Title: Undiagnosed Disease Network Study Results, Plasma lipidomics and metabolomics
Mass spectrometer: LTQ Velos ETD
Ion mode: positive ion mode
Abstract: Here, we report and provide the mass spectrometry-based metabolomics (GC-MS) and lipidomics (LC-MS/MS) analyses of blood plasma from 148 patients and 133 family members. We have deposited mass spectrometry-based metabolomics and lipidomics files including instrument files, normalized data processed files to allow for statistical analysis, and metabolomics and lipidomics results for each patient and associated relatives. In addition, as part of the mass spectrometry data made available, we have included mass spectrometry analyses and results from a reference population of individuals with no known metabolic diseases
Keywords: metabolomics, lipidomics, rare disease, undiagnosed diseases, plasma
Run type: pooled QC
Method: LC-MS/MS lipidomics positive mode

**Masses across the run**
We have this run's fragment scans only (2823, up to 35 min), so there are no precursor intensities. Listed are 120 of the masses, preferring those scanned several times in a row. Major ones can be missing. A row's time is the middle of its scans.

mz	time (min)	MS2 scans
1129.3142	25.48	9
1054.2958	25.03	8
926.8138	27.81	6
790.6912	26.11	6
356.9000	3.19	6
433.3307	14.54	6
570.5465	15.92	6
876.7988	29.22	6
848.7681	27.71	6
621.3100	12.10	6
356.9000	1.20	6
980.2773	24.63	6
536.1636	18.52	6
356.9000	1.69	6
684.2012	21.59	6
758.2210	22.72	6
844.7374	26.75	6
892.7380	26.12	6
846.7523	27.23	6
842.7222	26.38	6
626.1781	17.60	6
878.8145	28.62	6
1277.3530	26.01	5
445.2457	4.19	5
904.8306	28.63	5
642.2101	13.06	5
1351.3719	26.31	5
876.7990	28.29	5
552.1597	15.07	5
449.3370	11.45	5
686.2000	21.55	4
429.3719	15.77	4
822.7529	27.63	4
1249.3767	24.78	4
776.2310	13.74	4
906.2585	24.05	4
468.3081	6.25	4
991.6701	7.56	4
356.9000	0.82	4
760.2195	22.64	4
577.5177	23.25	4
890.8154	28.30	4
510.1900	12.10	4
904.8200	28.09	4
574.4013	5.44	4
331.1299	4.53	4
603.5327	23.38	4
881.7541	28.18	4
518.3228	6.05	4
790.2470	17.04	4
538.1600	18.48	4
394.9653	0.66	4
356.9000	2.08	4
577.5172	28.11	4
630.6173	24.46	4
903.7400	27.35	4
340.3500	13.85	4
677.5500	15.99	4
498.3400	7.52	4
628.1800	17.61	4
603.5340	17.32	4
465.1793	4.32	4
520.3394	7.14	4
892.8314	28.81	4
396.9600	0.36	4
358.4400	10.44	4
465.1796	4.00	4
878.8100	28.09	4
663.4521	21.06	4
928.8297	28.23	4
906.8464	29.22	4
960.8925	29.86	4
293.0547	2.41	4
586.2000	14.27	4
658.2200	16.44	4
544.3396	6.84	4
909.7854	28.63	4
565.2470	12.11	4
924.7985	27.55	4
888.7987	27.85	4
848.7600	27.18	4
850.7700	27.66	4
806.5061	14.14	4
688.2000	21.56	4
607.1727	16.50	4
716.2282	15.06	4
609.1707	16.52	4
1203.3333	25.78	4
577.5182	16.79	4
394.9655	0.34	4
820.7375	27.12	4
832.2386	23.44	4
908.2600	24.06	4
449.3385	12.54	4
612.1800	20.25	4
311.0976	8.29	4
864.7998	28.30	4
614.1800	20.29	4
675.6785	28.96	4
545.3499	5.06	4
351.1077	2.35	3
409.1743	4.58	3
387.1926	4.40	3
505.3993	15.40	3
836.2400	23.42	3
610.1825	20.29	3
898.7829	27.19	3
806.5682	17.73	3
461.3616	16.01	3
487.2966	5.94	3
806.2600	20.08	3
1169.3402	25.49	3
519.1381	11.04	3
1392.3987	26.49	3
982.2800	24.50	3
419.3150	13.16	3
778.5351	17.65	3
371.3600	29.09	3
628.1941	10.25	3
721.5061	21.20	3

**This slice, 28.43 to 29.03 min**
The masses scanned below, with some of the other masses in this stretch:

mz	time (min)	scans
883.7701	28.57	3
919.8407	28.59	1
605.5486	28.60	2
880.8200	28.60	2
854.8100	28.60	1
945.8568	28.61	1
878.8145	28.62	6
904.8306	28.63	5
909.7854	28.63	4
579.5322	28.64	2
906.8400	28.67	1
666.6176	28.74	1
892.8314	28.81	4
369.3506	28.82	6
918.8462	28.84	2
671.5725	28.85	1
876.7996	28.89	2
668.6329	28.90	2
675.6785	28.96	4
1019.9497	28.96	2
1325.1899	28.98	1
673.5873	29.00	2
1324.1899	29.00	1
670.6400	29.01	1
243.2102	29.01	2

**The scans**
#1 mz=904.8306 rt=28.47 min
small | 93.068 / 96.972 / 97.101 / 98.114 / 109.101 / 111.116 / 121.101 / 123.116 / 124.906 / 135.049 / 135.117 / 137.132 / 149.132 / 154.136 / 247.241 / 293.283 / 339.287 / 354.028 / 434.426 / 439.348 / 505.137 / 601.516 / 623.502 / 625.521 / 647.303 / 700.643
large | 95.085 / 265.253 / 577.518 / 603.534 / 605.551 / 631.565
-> Lipid: TG 54:2 (C57H106O6, [M+NH4]+).
Assigned peaks: 95.085 C7H11+; 97.101 C7H13+; 109.101 C8H13+; 121.101 C9H13+; 123.116 C9H15+; 135.117 C10H15+; 265.253 C18H33O+; 577.518 C37H69O4+; 603.534 C39H71O4+; 605.551 C39H73O4+; 631.565 C41H75O4+

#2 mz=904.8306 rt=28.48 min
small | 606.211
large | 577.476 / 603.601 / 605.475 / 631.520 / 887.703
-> Ion formula probably C57H110NO6+. This scan alone may not settle the call. Much of the strong signal is not assigned to this ion.

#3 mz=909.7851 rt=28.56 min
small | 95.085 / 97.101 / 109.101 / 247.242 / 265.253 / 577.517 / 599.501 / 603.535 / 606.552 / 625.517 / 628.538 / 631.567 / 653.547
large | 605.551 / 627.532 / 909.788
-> Appears at about the same time as scan 1, and the two masses fit one molecule, C57H106O6, as [M+NH4]+ there and [M+Na]+ here. So this ion is probably C57H106NaO6+.
Assigned peaks: 95.085 C7H11+; 109.101 C8H13+; 265.253 C18H33O+; 603.535 C39H71O4+; 605.551 C39H73O4+; 625.517 C39H70NaO4+; 631.567 C41H75O4+; 653.547 C41H74NaO4+; 909.788 C57H106NaO6+ (precursor)

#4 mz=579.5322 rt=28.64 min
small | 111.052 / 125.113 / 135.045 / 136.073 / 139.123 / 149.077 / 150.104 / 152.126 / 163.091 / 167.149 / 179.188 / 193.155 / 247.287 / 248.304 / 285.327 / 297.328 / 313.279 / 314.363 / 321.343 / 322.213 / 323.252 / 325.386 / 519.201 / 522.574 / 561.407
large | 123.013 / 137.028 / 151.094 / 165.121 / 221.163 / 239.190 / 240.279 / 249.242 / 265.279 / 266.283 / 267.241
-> The ion is C37H71O4+. This scan alone may not settle the call. Much of the strong signal is not assigned to this ion.

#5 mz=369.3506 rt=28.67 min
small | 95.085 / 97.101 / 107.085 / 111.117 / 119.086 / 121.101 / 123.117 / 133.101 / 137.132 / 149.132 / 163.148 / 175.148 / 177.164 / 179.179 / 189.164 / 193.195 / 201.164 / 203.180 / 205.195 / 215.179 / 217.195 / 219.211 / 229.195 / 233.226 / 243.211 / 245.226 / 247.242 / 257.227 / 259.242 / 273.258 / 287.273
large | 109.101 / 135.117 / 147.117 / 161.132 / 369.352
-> The ion is C27H45+. Class: Steroids and steroid derivatives.
Assigned peaks: 95.085 C7H11+; 97.101 C7H13+; 107.085 C8H11+; 109.101 C8H13+; 111.117 C8H15+; 119.086 C9H11+; 121.101 C9H13+; 123.117 C9H15+; 133.101 C10H13+; 135.117 C10H15+; 137.132 C10H17+; 147.117 C11H15+; 149.132 C11H17+; 161.132 C12H17+; 163.148 C12H19+; 175.148 C13H19+; 177.164 C13H21+; 179.179 C13H23+; 189.164 C14H21+; 193.195 C14H25+; 201.164 C15H21+; 203.180 C15H23+; 205.195 C15H25+; 215.179 C16H23+; 217.195 C16H25+; 219.211 C16H27+; 229.195 C17H25+; 233.226 C17H29+; 243.211 C18H27+; 245.226 C18H29+; 247.242 C18H31+; 257.227 C19H29+; 259.242 C19H31+; 273.258 C20H33+ (C7H12 lost); 287.273 C21H35+ (C6H10 lost); 369.352 C27H45+ (precursor)

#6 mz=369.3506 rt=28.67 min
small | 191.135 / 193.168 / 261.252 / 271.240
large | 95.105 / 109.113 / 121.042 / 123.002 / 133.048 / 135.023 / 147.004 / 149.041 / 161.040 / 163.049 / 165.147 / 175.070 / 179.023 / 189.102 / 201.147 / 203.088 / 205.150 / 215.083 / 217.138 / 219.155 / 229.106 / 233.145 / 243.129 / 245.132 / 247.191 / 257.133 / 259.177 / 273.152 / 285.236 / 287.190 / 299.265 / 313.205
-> The ion is C27H45+. This scan alone may not settle the call. Much of the strong signal is not assigned to this ion.

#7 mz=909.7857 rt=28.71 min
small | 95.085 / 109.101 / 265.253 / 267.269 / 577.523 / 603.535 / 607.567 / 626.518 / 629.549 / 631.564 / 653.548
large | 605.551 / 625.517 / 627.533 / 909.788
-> This mass peaks at the same time as that of scan 1, and the two masses fit one molecule, C57H106O6, as [M+NH4]+ there and [M+Na]+ here. That would make the ion C57H106NaO6+.
Assigned peaks: 95.085 C7H11+; 109.101 C8H13+; 265.253 C18H33O+; 267.269 C18H35O+; 603.535 C39H71O4+; 605.551 C39H73O4+; 607.567 C39H75O4+; 625.517 C39H70NaO4+; 653.548 C41H74NaO4+; 909.788 C57H106NaO6+ (precursor)

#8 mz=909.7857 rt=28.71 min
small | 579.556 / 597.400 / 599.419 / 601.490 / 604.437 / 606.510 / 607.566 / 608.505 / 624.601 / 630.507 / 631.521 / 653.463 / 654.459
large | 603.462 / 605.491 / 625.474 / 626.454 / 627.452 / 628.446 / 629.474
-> This mass peaks at the same time as that of scan 1, and the two masses fit one molecule, C57H106O6, as [M+NH4]+ there and [M+Na]+ here. So this ion is probably C57H106NaO6+.

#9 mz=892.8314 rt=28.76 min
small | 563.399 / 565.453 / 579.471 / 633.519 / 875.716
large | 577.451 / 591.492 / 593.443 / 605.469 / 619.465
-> The ion is C56H110NO6+. This scan alone may not settle the call. Much of the strong signal is not assigned to this ion.

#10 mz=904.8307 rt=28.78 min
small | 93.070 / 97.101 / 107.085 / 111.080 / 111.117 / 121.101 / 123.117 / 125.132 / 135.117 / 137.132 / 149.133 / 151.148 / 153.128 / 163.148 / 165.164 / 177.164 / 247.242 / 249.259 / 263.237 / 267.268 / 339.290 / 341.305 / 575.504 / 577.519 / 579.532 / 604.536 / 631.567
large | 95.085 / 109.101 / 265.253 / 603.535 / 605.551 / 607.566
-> triacylglycerol; TG 54:2; C57H106O6; [M+NH4]+.
Assigned peaks: 95.085 C7H11+; 97.101 C7H13+; 109.101 C8H13+; 111.117 C8H15+; 121.101 C9H13+; 123.117 C9H15+; 135.117 C10H15+; 247.242 C18H31+; 265.253 C18H33O+; 267.268 C18H35O+; 339.290 C21H39O3+; 341.305 C21H41O3+; 577.519 C37H69O4+; 603.535 C39H71O4+; 605.551 C39H73O4+; 607.566 C39H75O4+; 631.567 C41H75O4+

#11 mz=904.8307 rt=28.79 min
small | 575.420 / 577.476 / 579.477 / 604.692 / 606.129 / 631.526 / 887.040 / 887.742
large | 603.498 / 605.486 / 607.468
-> Ion formula probably C57H110NO6+. Much of the strong signal is not assigned to this ion.

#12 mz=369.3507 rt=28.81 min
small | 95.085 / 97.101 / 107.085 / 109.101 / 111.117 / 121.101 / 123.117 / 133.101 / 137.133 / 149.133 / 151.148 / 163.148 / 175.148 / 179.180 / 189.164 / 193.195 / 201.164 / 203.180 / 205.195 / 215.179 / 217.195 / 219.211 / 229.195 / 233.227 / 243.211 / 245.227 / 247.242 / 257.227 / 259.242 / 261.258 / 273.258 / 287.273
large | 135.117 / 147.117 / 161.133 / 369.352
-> The ion is C27H45+. Class: Steroids and steroid derivatives.
Assigned peaks: 95.085 C7H11+; 97.101 C7H13+; 107.085 C8H11+; 109.101 C8H13+; 111.117 C8H15+; 121.101 C9H13+; 123.117 C9H15+; 133.101 C10H13+; 135.117 C10H15+; 137.133 C10H17+; 147.117 C11H15+; 149.133 C11H17+; 151.148 C11H19+; 161.133 C12H17+; 163.148 C12H19+; 175.148 C13H19+; 179.180 C13H23+; 189.164 C14H21+; 193.195 C14H25+; 201.164 C15H21+; 203.180 C15H23+; 205.195 C15H25+; 215.179 C16H23+; 217.195 C16H25+; 219.211 C16H27+; 229.195 C17H25+; 233.227 C17H29+; 243.211 C18H27+; 245.227 C18H29+; 247.242 C18H31+; 257.227 C19H29+; 259.242 C19H31+; 261.258 C19H33+; 273.258 C20H33+ (C7H12 lost); 287.273 C21H35+ (C6H10 lost); 369.352 C27H45+ (precursor)

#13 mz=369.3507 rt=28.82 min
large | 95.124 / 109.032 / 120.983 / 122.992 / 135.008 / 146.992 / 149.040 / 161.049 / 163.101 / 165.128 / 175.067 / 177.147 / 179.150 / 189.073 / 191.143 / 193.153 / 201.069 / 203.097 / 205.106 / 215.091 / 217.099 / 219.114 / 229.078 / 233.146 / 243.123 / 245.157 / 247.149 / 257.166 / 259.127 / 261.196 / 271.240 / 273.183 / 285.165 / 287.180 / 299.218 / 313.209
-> The ion is C27H45+. This scan alone may not settle the call. Much of the strong signal is not assigned to this ion.

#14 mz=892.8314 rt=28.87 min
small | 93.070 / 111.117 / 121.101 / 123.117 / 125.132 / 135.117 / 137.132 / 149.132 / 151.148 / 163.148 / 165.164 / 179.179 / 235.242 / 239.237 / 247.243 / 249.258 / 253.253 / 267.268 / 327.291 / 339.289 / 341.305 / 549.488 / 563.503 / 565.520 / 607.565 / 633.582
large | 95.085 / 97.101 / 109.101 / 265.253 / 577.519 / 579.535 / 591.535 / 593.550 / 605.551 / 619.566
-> [M+NH4]+ of TG 53:1, C56H106O6 (rule-based lipid annotation). Sum composition; the individual chains are not resolved.
Assigned peaks: 95.085 C7H11+; 97.101 C7H13+; 109.101 C8H13+; 111.117 C8H15+; 121.101 C9H13+; 123.117 C9H15+; 135.117 C10H15+; 137.132 C10H17+; 151.148 C11H19+; 247.243 C18H31+; 253.253 C17H33O+; 265.253 C18H33O+; 267.268 C18H35O+; 577.519 C37H69O4+; 579.535 C37H71O4+; 591.535 C38H71O4+; 593.550 C38H73O4+; 605.551 C39H73O4+; 607.565 C39H75O4+; 619.566 C40H75O4+

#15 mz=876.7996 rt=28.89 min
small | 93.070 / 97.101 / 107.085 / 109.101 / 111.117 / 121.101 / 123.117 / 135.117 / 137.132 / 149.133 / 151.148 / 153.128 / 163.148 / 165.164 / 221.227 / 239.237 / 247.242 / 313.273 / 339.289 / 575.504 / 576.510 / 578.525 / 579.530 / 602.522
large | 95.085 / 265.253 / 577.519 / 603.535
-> Lipid: TG 52:2 (C55H102O6, [M+NH4]+).
Assigned peaks: 95.085 C7H11+; 97.101 C7H13+; 109.101 C8H13+; 121.101 C9H13+; 123.117 C9H15+; 135.117 C10H15+; 239.237 C16H31O+; 247.242 C18H31+; 265.253 C18H33O+; 575.504 C37H67O4+; 577.519 C37H69O4+; 603.535 C39H71O4+

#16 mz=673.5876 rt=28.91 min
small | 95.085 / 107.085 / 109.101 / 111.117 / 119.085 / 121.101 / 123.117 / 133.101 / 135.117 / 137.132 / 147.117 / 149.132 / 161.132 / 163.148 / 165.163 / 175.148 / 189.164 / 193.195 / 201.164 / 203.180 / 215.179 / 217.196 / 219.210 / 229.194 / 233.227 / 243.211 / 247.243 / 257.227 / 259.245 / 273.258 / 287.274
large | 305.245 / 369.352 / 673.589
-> Likely formula C45H78O2 ([M+Na]+, ion C45H78NaO2+). Class: Steroids and steroid derivatives.
Assigned peaks: 109.101 C8H13+; 135.117 C10H15+; 147.117 C11H15+; 149.132 C11H17+; 161.132 C12H17+; 175.148 C13H19+; 305.245 C18H34NaO2+; 369.352 C27H45+; 673.589 C45H78NaO2+ (precursor)

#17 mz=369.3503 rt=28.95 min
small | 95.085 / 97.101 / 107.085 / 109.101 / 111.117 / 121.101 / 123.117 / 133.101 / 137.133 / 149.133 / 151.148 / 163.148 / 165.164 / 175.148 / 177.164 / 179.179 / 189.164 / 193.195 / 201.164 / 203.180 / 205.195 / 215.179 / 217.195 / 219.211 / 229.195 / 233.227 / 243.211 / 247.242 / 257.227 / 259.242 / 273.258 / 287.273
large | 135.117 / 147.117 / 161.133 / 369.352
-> The ion is C27H45+. Class: Steroids and steroid derivatives.
Assigned peaks: 95.085 C7H11+; 97.101 C7H13+; 107.085 C8H11+; 109.101 C8H13+; 111.117 C8H15+; 121.101 C9H13+; 123.117 C9H15+; 133.101 C10H13+; 135.117 C10H15+; 137.133 C10H17+; 147.117 C11H15+; 149.133 C11H17+; 151.148 C11H19+; 161.133 C12H17+; 163.148 C12H19+; 165.164 C12H21+; 175.148 C13H19+; 177.164 C13H21+; 179.179 C13H23+; 189.164 C14H21+; 193.195 C14H25+; 201.164 C15H21+; 203.180 C15H23+; 205.195 C15H25+; 215.179 C16H23+; 217.195 C16H25+; 219.211 C16H27+; 229.195 C17H25+; 233.227 C17H29+; 243.211 C18H27+; 247.242 C18H31+; 257.227 C19H29+; 259.242 C19H31+; 273.258 C20H33+ (C7H12 lost); 287.273 C21H35+ (C6H10 lost); 369.352 C27H45+ (precursor)

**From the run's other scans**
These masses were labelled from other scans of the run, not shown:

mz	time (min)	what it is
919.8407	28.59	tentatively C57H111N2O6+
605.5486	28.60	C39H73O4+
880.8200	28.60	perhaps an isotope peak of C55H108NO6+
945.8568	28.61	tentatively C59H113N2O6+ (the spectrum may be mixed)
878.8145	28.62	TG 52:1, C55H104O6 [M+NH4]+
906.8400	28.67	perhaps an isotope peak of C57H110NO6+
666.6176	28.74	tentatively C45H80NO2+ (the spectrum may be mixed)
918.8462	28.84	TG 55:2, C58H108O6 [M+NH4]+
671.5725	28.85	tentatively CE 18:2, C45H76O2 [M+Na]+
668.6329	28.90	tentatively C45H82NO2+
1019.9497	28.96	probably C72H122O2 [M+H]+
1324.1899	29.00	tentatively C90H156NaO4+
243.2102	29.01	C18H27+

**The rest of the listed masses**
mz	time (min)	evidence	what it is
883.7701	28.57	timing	probably [M+Na]+ of the molecule that gives 878.8145 (TG 52:1)
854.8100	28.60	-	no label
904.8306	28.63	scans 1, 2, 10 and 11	TG 54:2, C57H106O6 [M+NH4]+
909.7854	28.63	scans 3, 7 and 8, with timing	probably [M+Na]+ of the molecule that gives 904.8306 (TG 54:2)
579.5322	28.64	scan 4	probably C37H71O4+ (the spectrum may be mixed)
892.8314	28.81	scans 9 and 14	TG 53:1, C56H106O6 [M+NH4]+
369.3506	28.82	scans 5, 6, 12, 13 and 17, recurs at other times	C27H45+ (perhaps background, or a peak's tail)
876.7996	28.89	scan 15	TG 52:2, C55H102O6 [M+NH4]+
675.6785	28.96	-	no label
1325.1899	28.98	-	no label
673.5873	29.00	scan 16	probably C45H78O2 [M+Na]+
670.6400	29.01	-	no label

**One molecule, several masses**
- At 28.62 min, 2 masses probably come from one molecule, TG 52:1 (C55H104O6): 878.8145 [M+NH4]+ and 883.7701 [M+Na]+.
- At 28.63 min, 2 masses probably come from one molecule, TG 54:2 (C57H106O6): 904.8306 [M+NH4]+ and 909.7854 [M+Na]+.